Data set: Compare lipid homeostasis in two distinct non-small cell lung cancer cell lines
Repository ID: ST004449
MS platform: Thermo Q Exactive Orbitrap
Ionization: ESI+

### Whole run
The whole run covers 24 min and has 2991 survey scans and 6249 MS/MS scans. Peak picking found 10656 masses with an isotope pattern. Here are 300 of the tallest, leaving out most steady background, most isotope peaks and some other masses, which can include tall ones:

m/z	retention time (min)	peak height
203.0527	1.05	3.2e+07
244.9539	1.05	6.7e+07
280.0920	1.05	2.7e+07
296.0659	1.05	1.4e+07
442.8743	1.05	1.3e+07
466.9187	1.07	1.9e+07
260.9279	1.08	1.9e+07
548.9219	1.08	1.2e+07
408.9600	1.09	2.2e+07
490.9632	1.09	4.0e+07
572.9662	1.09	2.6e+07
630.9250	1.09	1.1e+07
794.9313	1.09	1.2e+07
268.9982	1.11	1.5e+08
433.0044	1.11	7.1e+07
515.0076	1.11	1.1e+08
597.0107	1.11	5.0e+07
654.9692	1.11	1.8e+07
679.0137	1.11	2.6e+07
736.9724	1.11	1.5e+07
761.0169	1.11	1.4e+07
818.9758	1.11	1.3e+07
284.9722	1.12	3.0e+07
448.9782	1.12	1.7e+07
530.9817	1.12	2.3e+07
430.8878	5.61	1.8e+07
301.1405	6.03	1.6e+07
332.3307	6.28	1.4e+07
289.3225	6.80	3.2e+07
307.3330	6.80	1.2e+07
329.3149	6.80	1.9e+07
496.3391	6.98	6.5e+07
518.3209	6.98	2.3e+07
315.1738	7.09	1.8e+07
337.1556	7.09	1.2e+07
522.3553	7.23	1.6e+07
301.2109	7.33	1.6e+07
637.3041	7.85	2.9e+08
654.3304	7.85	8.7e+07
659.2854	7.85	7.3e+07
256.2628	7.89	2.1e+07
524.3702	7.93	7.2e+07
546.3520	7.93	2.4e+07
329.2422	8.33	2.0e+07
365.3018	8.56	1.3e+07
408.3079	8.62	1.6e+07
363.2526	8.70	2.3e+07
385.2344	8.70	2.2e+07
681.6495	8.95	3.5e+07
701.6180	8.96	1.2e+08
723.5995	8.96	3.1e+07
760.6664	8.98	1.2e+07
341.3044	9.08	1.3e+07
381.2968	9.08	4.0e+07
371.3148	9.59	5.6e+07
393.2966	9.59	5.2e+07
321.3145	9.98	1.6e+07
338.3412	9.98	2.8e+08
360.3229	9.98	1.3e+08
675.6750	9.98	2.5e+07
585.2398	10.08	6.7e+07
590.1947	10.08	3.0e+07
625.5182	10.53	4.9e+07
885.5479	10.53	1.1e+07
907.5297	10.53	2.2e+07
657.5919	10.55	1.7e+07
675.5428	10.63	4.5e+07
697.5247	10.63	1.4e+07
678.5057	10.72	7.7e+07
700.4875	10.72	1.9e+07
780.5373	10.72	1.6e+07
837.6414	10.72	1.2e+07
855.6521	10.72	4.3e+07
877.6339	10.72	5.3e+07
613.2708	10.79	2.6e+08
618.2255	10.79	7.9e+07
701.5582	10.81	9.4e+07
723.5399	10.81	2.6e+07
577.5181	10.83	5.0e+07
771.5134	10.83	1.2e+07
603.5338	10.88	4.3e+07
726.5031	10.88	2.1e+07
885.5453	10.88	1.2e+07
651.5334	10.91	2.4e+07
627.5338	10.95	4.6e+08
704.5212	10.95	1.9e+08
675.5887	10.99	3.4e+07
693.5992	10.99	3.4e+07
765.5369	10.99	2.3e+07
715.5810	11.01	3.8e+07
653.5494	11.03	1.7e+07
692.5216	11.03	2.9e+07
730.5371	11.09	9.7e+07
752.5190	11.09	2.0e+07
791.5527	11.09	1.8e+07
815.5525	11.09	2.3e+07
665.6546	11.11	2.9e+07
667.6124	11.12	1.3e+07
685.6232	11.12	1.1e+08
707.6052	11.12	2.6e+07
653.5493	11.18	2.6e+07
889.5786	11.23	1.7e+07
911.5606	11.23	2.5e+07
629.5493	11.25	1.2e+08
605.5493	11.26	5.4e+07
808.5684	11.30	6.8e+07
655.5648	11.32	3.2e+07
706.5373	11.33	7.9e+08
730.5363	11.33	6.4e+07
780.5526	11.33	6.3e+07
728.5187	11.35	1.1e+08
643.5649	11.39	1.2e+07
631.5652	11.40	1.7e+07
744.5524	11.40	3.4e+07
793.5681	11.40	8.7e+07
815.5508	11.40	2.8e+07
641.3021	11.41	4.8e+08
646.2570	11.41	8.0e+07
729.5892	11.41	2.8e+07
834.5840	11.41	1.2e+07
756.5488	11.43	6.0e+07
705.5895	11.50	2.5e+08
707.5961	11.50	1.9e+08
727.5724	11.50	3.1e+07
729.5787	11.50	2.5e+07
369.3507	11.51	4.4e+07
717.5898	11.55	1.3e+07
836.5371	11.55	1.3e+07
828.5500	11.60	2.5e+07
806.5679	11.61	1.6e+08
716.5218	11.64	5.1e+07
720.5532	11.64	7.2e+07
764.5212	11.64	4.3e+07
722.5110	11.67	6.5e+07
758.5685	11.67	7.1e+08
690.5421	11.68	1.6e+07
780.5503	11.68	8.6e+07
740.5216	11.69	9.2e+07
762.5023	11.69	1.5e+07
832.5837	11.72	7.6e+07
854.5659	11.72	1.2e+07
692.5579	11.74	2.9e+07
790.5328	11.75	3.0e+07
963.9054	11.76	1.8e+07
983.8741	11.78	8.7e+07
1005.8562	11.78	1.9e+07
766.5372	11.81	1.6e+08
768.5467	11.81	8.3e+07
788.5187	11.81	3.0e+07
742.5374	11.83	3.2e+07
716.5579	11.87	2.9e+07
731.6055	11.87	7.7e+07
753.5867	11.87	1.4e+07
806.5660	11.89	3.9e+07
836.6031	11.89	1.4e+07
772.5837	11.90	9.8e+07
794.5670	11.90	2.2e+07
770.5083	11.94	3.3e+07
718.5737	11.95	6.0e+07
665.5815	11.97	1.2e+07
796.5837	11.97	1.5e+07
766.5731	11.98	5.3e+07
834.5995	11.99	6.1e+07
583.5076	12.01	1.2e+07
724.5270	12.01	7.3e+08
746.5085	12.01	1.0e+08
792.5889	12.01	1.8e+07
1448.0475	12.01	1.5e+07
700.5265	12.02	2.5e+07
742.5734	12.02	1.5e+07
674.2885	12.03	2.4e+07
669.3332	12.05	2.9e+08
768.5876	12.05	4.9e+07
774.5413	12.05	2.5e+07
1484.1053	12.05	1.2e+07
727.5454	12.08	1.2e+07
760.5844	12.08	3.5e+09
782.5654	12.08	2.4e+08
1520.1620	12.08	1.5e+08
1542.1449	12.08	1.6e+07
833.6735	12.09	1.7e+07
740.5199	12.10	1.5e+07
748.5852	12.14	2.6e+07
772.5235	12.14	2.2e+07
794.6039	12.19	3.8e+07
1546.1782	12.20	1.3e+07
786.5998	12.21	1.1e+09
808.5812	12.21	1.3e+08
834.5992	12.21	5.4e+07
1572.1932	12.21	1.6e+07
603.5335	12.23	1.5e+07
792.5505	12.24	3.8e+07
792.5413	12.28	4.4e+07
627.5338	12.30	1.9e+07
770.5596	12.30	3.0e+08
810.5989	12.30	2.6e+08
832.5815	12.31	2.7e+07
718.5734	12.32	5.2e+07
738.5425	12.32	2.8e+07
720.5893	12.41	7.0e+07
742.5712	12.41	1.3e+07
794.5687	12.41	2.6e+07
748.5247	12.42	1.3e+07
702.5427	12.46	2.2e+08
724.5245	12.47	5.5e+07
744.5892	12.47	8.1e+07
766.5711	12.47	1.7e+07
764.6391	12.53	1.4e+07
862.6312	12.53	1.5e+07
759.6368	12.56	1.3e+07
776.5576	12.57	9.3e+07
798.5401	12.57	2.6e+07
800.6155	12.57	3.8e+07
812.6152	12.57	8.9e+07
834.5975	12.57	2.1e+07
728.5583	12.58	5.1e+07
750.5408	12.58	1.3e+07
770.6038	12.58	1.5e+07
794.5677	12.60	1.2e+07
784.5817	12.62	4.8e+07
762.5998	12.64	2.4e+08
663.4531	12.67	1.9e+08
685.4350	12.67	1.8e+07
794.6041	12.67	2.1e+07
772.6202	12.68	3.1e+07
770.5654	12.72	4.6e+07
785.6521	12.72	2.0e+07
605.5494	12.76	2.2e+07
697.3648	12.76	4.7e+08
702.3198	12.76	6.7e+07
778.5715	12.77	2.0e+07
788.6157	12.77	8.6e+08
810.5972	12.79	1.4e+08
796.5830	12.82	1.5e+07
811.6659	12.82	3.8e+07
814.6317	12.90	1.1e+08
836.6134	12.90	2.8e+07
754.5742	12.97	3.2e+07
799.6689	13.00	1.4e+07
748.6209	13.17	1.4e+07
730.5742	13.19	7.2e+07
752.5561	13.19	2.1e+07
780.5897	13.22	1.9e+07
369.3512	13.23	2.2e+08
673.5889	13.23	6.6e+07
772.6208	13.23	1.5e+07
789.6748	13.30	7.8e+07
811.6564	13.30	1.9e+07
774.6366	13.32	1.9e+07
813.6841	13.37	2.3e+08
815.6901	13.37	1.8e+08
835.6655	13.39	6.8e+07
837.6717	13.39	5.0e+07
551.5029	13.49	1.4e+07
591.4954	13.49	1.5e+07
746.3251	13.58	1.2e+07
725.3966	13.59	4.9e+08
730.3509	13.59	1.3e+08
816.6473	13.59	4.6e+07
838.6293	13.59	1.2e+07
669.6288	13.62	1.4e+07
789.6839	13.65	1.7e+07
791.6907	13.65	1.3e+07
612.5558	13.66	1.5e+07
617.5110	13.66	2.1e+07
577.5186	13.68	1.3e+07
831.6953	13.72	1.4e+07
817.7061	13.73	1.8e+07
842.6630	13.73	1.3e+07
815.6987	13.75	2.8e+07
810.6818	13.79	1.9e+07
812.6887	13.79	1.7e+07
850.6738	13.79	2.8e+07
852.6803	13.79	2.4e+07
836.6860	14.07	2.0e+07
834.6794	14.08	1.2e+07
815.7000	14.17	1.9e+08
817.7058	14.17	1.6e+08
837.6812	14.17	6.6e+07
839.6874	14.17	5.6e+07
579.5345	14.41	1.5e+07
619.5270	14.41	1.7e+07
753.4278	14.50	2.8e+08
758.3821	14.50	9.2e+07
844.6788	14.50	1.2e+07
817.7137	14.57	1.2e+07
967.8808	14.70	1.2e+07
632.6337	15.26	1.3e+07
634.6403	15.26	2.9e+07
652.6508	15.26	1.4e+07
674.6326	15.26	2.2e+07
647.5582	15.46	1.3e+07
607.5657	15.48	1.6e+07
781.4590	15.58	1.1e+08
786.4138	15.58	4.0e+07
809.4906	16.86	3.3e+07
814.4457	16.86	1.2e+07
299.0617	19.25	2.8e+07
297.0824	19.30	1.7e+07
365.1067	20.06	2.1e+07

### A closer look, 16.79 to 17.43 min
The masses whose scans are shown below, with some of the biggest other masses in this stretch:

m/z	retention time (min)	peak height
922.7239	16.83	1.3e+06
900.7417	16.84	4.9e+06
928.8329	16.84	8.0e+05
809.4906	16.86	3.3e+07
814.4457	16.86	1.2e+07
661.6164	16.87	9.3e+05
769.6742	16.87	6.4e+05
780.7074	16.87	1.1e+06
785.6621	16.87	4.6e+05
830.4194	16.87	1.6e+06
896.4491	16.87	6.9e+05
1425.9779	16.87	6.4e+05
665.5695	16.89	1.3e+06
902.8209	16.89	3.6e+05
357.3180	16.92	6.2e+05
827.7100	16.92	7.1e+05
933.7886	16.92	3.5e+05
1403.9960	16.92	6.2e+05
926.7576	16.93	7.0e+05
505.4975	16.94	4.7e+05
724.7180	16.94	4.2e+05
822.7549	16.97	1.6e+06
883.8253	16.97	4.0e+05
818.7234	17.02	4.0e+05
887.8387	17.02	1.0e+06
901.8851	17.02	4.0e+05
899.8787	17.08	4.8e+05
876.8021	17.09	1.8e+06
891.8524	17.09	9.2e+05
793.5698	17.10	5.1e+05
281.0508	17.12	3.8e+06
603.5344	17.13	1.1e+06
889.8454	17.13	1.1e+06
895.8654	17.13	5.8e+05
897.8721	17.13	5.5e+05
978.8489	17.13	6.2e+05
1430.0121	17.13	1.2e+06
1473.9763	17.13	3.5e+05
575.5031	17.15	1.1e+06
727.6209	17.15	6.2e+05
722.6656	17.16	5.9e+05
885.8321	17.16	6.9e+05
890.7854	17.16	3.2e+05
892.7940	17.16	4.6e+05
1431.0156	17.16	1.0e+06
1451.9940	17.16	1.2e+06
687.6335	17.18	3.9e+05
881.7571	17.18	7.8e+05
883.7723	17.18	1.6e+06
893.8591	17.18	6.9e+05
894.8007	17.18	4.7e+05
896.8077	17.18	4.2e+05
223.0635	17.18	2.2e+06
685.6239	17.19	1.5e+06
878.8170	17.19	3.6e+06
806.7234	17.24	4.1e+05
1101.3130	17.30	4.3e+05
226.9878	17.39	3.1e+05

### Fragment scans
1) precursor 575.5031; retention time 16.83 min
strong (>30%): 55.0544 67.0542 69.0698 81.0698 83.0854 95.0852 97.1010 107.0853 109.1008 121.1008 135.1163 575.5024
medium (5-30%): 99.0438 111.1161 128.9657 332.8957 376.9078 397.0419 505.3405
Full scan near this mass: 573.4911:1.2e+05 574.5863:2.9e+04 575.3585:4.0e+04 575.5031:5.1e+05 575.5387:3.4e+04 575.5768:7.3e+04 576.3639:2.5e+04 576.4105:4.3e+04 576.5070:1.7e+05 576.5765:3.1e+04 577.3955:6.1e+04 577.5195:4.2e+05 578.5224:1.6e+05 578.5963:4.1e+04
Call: Ion C37H67O4+, likely [M+H-H2O]+ of C37H68O5; structure open.
Assigned peaks:
- 575.5024 = C37H67O4+ (precursor)
- 135.1163 = C10H15+
- 121.1008 = C9H13+
- 111.1161 = C8H15+
- 109.1008 = C8H13+
- 107.0853 = C8H11+
- 99.0438 = C5H7O2+
- 97.1010 = C7H13+
- 95.0852 = C7H11+
- 83.0854 = C6H11+
- 81.0698 = C6H9+
- 69.0698 = C5H9+
- 67.0542 = C5H7+
- 55.0544 = C4H7+

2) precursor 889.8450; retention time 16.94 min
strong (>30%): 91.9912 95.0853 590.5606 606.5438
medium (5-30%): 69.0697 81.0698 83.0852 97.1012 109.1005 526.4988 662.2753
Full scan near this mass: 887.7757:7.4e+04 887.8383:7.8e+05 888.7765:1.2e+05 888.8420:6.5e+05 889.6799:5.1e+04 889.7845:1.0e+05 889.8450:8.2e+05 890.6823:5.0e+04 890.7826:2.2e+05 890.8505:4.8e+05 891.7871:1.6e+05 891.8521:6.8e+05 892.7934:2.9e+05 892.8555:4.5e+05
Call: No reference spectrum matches. No confident formula. By mass alone: 109.1005 C8H13+, 97.1012 C7H13+, 95.0853 C7H11+, 83.0852 C6H11+, 81.0698 C6H9+, 69.0697 C5H9+.

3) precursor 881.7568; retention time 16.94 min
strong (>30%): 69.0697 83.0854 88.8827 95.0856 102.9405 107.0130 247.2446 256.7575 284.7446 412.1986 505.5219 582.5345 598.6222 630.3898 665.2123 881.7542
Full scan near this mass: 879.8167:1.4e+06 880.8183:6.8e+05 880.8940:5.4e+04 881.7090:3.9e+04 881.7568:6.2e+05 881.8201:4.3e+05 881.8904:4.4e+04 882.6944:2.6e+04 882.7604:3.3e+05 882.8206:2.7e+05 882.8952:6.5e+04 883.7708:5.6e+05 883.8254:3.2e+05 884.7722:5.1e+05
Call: Composition C55H102NaO6+; not identified further. This ion alone may not settle the call.

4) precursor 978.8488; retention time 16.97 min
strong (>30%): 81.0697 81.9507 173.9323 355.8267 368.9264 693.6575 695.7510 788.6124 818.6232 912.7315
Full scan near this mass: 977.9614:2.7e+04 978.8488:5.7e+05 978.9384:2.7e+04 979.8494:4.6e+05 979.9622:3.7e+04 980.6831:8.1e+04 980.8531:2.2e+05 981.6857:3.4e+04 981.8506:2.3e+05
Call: Ion formula probably C63H112NO6+. A better scan would help confirm this. Some main peaks are unassigned, so the spectrum may be mixed.

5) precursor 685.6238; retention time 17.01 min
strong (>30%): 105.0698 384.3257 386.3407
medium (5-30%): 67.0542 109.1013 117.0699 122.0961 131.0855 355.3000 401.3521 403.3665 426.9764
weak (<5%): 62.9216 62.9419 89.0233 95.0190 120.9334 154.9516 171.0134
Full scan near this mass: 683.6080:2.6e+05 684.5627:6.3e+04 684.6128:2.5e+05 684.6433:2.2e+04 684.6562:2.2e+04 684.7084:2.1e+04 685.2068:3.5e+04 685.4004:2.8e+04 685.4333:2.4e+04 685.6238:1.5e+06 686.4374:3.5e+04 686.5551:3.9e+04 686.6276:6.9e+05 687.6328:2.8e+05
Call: Ion formula probably C44H81N2O3+.
Assigned peaks:
- 403.3665 = C26H47N2O+
- 401.3521 = C26H45N2O+
- 386.3407 = C26H44NO+
- 384.3257 = C26H42NO+
- 355.3000 = C25H39O+
- 131.0855 = C10H11+
- 122.0961 = C8H12N+
- 117.0699 = C9H9+
- 109.1013 = C8H13+
- 105.0698 = C8H9+
- 89.0233 = C3H5O3+
- 67.0542 = C5H7+
Candidates for C44H80N2O3 [M+H]+, with the chance of each:
- CCCCCCCCCCCCCCCCCC(=O)NCc1cccc(CNC(=O)CCCCCCCCCCC(O)CCCCCC)c1 (15%)
- CCCCCCCCCCCCCCCCCC(=O)NCc1ccc(CNC(=O)CCCCCCCCCCC(O)CCCCCC)cc1 (in silico) (4%)
- other (81%)

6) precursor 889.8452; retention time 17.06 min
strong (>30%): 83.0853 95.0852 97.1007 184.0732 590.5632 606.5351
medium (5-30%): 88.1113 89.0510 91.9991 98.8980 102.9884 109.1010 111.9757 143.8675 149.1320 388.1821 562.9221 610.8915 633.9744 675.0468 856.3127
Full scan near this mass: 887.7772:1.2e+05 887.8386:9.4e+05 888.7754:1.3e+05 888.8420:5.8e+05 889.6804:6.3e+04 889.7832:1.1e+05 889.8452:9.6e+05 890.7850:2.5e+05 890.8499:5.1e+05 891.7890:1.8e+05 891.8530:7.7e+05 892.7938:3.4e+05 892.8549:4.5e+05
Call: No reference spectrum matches. No confident formula. By mass alone: 149.1320 C11H17+, 109.1010 C8H13+, 97.1007 C7H13+, 95.0852 C7H11+, 88.1113 C5H14N+, 83.0853 C6H11+.

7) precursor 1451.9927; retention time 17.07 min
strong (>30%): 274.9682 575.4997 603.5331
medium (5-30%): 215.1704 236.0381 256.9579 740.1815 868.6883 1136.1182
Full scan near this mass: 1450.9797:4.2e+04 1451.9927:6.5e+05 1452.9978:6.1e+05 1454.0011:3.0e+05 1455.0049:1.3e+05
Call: Ion C79H146NaO17P2+, likely [M+Na]+ of C79H146O17P2; structure open. Likely class: Glycerophospholipids.
Assigned peaks:
- 274.9682 = C3H10NaO9P2+
- 256.9579 = C3H8NaO8P2+

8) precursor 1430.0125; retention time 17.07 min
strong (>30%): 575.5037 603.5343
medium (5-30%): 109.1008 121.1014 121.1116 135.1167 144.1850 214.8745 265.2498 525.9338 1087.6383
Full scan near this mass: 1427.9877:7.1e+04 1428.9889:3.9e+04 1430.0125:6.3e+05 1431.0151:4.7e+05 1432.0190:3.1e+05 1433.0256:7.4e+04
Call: Elutes with scan 7, and the two masses fit one molecule, C79H146O17P2, as [M+Na]+ there and [M+H]+ here. That would make the ion C79H147O17P2+.

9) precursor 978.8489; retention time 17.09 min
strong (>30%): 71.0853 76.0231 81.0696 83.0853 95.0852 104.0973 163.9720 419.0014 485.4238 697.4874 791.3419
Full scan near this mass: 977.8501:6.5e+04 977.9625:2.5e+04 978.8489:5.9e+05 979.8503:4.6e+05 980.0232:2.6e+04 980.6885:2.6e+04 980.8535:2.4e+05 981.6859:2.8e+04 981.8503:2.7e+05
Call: Ion formula probably C63H112NO6+. Some main peaks are unassigned, so the spectrum may be mixed.

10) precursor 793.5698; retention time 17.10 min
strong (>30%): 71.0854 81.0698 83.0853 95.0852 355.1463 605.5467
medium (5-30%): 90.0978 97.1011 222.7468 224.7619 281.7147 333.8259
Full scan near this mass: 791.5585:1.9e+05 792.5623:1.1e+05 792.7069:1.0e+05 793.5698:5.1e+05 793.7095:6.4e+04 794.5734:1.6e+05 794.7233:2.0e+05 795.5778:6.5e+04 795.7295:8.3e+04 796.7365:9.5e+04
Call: A weak lead: PS 35:1, C41H78NO10P, [M+NH4]+.
Assigned peaks:
- 605.5467 = C34H73N2O6+
- 97.1011 = C7H13+
- 95.0852 = C7H11+
- 83.0853 = C6H11+
- 81.0698 = C6H9+
- 71.0854 = C5H11+

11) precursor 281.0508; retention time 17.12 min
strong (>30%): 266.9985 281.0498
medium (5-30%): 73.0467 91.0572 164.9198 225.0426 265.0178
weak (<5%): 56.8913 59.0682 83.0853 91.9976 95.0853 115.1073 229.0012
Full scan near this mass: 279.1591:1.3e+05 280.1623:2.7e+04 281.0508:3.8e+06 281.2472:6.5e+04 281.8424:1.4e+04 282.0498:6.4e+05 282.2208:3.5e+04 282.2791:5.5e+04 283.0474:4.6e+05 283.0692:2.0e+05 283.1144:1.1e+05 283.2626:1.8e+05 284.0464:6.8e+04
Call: Reads as siloxane background ion.

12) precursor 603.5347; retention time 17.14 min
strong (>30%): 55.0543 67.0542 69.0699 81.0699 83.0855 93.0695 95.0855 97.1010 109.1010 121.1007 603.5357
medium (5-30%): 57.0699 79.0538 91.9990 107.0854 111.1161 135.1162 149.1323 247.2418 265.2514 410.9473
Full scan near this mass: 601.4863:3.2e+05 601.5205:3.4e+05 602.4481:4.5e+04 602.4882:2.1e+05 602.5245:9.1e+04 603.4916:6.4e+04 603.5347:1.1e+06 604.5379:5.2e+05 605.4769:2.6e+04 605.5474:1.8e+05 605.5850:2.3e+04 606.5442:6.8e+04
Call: Composition C39H71O4+; not identified further. Likely class: Glycerolipids.
Assigned peaks:
- 603.5357 = C39H71O4+ (precursor)
- 265.2514 = C18H33O+
- 247.2418 = C18H31+
- 149.1323 = C11H17+
- 135.1162 = C10H15+
- 121.1007 = C9H13+
- 111.1161 = C8H15+
- 109.1010 = C8H13+
- 107.0854 = C8H11+
- 97.1010 = C7H13+
- 95.0855 = C7H11+
- 93.0695 = C7H9+
- 83.0855 = C6H11+
- 81.0699 = C6H9+
- 79.0538 = C6H7+
- 69.0699 = C5H9+
- 67.0542 = C5H7+
- 57.0699 = C4H9+
- 55.0543 = C4H7+

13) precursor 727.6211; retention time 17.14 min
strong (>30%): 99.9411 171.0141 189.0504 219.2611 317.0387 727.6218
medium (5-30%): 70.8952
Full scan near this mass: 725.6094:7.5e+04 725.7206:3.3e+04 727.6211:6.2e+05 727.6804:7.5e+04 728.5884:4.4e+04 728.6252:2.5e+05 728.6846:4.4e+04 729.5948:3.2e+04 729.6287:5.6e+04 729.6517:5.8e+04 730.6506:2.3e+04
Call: Ion formula probably C45H84NaO5+. This ion alone may not settle the call.

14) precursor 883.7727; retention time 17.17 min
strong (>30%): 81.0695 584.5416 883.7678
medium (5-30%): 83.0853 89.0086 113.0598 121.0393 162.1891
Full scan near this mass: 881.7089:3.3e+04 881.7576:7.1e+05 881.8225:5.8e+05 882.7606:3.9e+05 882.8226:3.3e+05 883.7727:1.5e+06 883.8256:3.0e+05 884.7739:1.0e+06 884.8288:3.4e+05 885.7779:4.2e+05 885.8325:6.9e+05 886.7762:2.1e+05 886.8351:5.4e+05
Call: Composition C55H104NaO6+; not identified further. This ion alone may not settle the call.

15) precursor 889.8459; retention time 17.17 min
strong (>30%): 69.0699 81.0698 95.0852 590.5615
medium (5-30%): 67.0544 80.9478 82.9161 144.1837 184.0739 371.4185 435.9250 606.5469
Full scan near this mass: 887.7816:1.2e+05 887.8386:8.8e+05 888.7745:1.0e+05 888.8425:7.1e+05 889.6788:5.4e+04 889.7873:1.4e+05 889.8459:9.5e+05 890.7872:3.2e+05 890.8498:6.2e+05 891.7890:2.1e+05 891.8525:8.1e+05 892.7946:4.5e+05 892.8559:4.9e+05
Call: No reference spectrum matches. No confident formula. By mass alone: 95.0852 C7H11+, 81.0698 C6H9+, 69.0699 C5H9+, 67.0544 C5H7+.

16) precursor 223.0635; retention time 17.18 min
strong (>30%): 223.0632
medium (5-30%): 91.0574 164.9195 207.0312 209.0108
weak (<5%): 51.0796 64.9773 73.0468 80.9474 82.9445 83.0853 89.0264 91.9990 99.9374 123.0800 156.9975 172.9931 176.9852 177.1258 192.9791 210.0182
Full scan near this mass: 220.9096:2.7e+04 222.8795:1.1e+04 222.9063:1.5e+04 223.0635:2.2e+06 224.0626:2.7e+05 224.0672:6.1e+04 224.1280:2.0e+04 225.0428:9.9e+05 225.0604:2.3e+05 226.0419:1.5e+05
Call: Reads as siloxane background ion.

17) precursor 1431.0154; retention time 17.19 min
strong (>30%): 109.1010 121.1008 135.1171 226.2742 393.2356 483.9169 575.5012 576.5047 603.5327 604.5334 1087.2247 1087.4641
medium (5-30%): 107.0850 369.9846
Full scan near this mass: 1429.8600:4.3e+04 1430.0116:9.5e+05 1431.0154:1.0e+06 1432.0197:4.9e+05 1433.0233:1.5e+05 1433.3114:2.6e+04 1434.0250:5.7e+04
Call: Composition C79H147O17P2+; not identified further. The selected precursor is its M+1 isotope peak.

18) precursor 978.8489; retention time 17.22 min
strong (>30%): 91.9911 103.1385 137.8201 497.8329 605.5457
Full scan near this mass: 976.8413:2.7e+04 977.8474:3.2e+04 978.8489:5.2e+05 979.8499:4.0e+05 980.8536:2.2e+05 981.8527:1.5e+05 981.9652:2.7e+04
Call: Ion formula probably C63H112NO6+. Some main peaks are unassigned, so the spectrum may be mixed.

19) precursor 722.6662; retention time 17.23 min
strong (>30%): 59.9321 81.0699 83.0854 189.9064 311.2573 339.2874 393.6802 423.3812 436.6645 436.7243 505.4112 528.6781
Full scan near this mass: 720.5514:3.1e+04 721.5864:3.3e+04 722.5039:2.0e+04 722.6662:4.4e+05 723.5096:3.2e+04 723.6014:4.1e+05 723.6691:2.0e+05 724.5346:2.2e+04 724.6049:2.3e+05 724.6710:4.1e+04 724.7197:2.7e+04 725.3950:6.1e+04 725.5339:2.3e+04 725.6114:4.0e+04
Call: Ion C45H88NO5+, likely [M+NH4]+ of C45H84O5; structure open. Likely class: Glycerolipids.
Assigned peaks:
- 423.3812 = C27H51O3+
- 339.2874 = C21H39O3+
- 311.2573 = C19H35O3+
- 83.0854 = C6H11+
- 81.0699 = C6H9+

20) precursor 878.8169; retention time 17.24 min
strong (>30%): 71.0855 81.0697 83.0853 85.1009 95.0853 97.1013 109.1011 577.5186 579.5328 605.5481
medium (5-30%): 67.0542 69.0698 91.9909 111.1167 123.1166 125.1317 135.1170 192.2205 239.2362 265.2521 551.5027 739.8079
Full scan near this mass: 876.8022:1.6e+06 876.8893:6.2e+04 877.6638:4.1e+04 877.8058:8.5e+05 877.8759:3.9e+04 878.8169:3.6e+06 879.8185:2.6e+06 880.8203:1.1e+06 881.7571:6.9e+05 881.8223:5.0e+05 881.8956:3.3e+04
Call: triacylglycerol; TG 52:1; C55H104O6; [M+NH4]+.
Assigned peaks:
- 605.5481 = C39H73O4+
- 579.5328 = C37H71O4+
- 577.5186 = C37H69O4+
- 551.5027 = C35H67O4+
- 265.2521 = C18H33O+
- 239.2362 = C16H31O+
- 135.1170 = C10H15+
- 125.1317 = C9H17+
- 123.1166 = C9H15+
- 111.1167 = C8H15+
- 109.1011 = C8H13+
- 97.1013 = C7H13+
- 95.0853 = C7H11+
- 85.1009 = C6H13+
- 83.0853 = C6H11+
- 81.0697 = C6H9+
- 71.0855 = C5H11+
- 69.0698 = C5H9+
- 67.0542 = C5H7+

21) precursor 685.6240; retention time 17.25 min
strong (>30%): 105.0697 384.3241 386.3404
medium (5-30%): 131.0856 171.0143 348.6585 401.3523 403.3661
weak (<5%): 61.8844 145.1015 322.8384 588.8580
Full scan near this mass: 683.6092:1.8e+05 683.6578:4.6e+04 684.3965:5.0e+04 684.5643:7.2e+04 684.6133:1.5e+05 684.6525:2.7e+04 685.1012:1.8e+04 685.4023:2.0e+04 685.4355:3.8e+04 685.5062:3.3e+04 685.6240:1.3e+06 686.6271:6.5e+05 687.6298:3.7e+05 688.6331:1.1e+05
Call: Ion formula probably C44H81N2O3+.
Assigned peaks:
- 403.3661 = C26H47N2O+
- 401.3523 = C26H45N2O+
- 386.3404 = C26H44NO+
- 384.3241 = C26H42NO+
- 145.1015 = C11H13+
- 131.0856 = C10H11+
- 105.0697 = C8H9+
Candidates for C44H80N2O3 [M+H]+, with the chance of each:
- CCCCCCCCCCCCCCCCCC(=O)NCc1cccc(CNC(=O)CCCCCCCCCCC(O)CCCCCC)c1 (15%)
- CCCCCCCCCCCCCCCCCC(=O)NCc1ccc(CNC(=O)CCCCCCCCCCC(O)CCCCCC)cc1 (in silico) (4%)
- other (81%)

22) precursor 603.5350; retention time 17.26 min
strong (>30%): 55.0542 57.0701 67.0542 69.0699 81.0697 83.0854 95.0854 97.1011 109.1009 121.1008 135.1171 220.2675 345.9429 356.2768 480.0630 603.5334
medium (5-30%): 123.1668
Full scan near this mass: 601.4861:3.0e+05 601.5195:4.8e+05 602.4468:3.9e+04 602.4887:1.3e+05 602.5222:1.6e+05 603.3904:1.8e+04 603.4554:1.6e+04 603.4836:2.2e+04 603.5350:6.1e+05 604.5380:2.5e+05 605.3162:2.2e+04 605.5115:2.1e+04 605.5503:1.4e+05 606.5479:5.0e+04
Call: Ion C39H71O4+, likely [M+H-H2O]+ of C39H72O5; structure open. Likely class: Glycerolipids.
Assigned peaks:
- 603.5334 = C39H71O4+ (precursor)
- 135.1171 = C10H15+
- 121.1008 = C9H13+
- 109.1009 = C8H13+
- 97.1011 = C7H13+
- 95.0854 = C7H11+
- 83.0854 = C6H11+
- 81.0697 = C6H9+
- 69.0699 = C5H9+
- 67.0542 = C5H7+
- 57.0701 = C4H9+
- 55.0542 = C4H7+

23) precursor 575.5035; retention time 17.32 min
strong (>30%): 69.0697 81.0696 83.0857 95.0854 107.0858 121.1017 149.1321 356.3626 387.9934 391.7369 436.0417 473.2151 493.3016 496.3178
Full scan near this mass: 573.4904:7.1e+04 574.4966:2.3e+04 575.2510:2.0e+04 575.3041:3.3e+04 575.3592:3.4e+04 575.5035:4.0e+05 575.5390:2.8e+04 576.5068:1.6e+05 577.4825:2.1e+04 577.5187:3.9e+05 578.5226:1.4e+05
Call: Ion formula probably C37H67O4+.
Assigned peaks:
- 149.1321 = C11H17+
- 121.1017 = C9H13+
- 107.0858 = C8H11+
- 95.0854 = C7H11+
- 83.0857 = C6H11+
- 81.0696 = C6H9+
- 69.0697 = C5H9+

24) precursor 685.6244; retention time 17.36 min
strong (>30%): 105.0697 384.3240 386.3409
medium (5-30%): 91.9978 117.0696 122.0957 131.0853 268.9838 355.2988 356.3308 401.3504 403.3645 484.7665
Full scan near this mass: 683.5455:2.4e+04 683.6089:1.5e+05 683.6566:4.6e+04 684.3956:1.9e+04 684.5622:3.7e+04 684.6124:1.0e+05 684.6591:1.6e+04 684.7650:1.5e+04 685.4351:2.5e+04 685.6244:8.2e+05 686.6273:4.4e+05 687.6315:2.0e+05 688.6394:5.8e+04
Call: Ion formula probably C44H81N2O3+.
Assigned peaks:
- 401.3504 = C26H45N2O+
- 386.3409 = C26H44NO+
- 384.3240 = C26H42NO+
- 356.3308 = C25H42N+
- 355.2988 = C25H39O+
- 131.0853 = C10H11+
- 122.0957 = C8H12N+
- 117.0696 = C9H9+
- 105.0697 = C8H9+
Candidates for C44H80N2O3 [M+H]+, with the chance of each:
- CCCCCCCCCCCCCCCCCC(=O)NCc1cccc(CNC(=O)CCCCCCCCCCC(O)CCCCCC)c1 (15%)
- CCCCCCCCCCCCCCCCCC(=O)NCc1ccc(CNC(=O)CCCCCCCCCCC(O)CCCCCC)cc1 (in silico) (4%)
- other (81%)

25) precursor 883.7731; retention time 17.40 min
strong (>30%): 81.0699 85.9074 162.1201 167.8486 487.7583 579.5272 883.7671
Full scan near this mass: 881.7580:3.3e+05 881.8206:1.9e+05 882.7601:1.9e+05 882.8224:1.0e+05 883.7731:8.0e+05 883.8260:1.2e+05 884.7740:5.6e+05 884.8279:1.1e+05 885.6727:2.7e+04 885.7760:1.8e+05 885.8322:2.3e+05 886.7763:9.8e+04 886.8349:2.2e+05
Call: Comes out with scan 20, and together they fit one molecule, C55H104O6, as [M+NH4]+ there and [M+Na]+ here. The ion is then C55H104NaO6+.

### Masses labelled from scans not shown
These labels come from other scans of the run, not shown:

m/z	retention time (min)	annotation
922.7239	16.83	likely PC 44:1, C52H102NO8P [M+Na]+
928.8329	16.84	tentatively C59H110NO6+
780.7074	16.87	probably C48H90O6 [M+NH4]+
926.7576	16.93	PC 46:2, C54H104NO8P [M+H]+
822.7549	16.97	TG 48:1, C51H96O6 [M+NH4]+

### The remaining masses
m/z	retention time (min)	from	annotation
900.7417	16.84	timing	probably [M+H]+ of the molecule that gives 922.7239 (likely PC 44:1)
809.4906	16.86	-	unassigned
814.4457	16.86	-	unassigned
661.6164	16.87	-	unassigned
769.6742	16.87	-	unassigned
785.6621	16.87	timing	probably [M+Na]+ of the molecule that gives 780.7074 (C48H90O6)
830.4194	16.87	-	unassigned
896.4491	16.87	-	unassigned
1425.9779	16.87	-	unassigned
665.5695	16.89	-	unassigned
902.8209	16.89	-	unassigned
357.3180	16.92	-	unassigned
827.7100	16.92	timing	probably [M+Na]+ of the molecule that gives 822.7549 (TG 48:1)
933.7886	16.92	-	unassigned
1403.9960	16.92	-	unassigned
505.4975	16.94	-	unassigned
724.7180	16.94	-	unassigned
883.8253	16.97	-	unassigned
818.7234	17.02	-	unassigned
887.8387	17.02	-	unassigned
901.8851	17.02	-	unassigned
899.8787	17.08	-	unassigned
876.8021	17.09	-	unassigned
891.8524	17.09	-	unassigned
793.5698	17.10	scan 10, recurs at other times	tentatively PS 35:1, C41H78NO10P [M+NH4]+ (perhaps background, or a peak's tail)
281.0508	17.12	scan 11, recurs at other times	probably a siloxane background ion (perhaps background, or a peak's tail)
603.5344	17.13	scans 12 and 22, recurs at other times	probably C39H72O5 [M+H-H2O]+ (perhaps background, or a peak's tail)
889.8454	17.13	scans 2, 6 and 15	unassigned
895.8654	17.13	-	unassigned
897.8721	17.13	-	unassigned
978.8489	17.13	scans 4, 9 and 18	tentatively C63H112NO6+ (the spectrum may be mixed)
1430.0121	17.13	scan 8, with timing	probably [M+H]+ of the molecule that gives 1451.9940 (C79H146O17P2)
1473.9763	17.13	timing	probably [M+2Na-H]+ of the molecule that gives 1451.9940 (C79H146O17P2)
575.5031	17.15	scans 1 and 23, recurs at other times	probably C37H68O5 [M+H-H2O]+ (perhaps background, or a peak's tail)
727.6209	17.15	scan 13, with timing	probably [M+Na]+ of the molecule that gives 722.6656 (C45H84O5)
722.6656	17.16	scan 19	probably C45H84O5 [M+NH4]+
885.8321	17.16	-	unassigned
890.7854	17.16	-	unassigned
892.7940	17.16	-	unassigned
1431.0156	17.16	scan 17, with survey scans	probably an isotope peak of 1430.0121
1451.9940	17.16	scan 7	probably C79H146O17P2 [M+Na]+
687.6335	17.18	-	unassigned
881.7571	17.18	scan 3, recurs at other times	probably C55H102NaO6+ (perhaps background, or a peak's tail)
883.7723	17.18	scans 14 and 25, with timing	probably [M+Na]+ of the molecule that gives 878.8170 (TG 52:1)
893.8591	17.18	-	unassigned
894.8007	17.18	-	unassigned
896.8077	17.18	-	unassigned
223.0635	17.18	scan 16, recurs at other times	probably a siloxane background ion (perhaps background, or a peak's tail)
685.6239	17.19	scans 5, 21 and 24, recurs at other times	tentatively C44H81N2O3+ (perhaps background, or a peak's tail)
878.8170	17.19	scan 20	TG 52:1, C55H104O6 [M+NH4]+
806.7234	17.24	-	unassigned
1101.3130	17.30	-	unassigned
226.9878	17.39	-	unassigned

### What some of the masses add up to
- At 16.83 min, 2 masses probably come from one molecule, likely PC 44:1 (C52H102NO8P): 922.7239 [M+Na]+ and 900.7417 [M+H]+.
- At 16.87 min, 2 masses probably come from one molecule, C48H90O6: 780.7074 [M+NH4]+ and 785.6621 [M+Na]+.
- At 16.97 min, 2 masses probably come from one molecule, TG 48:1 (C51H96O6): 822.7549 [M+NH4]+ and 827.7100 [M+Na]+.
- At 17.16 min, 3 masses probably come from one molecule, C79H146O17P2: 1451.9940 [M+Na]+, 1430.0121 [M+H]+ and 1473.9763 [M+2Na-H]+.
- At 17.16 min, 2 masses probably come from one molecule, C45H84O5: 722.6656 [M+NH4]+ and 727.6209 [M+Na]+.
- At 17.19 min, 2 masses probably come from one molecule, TG 52:1 (C55H104O6): 878.8170 [M+NH4]+ and 883.7723 [M+Na]+.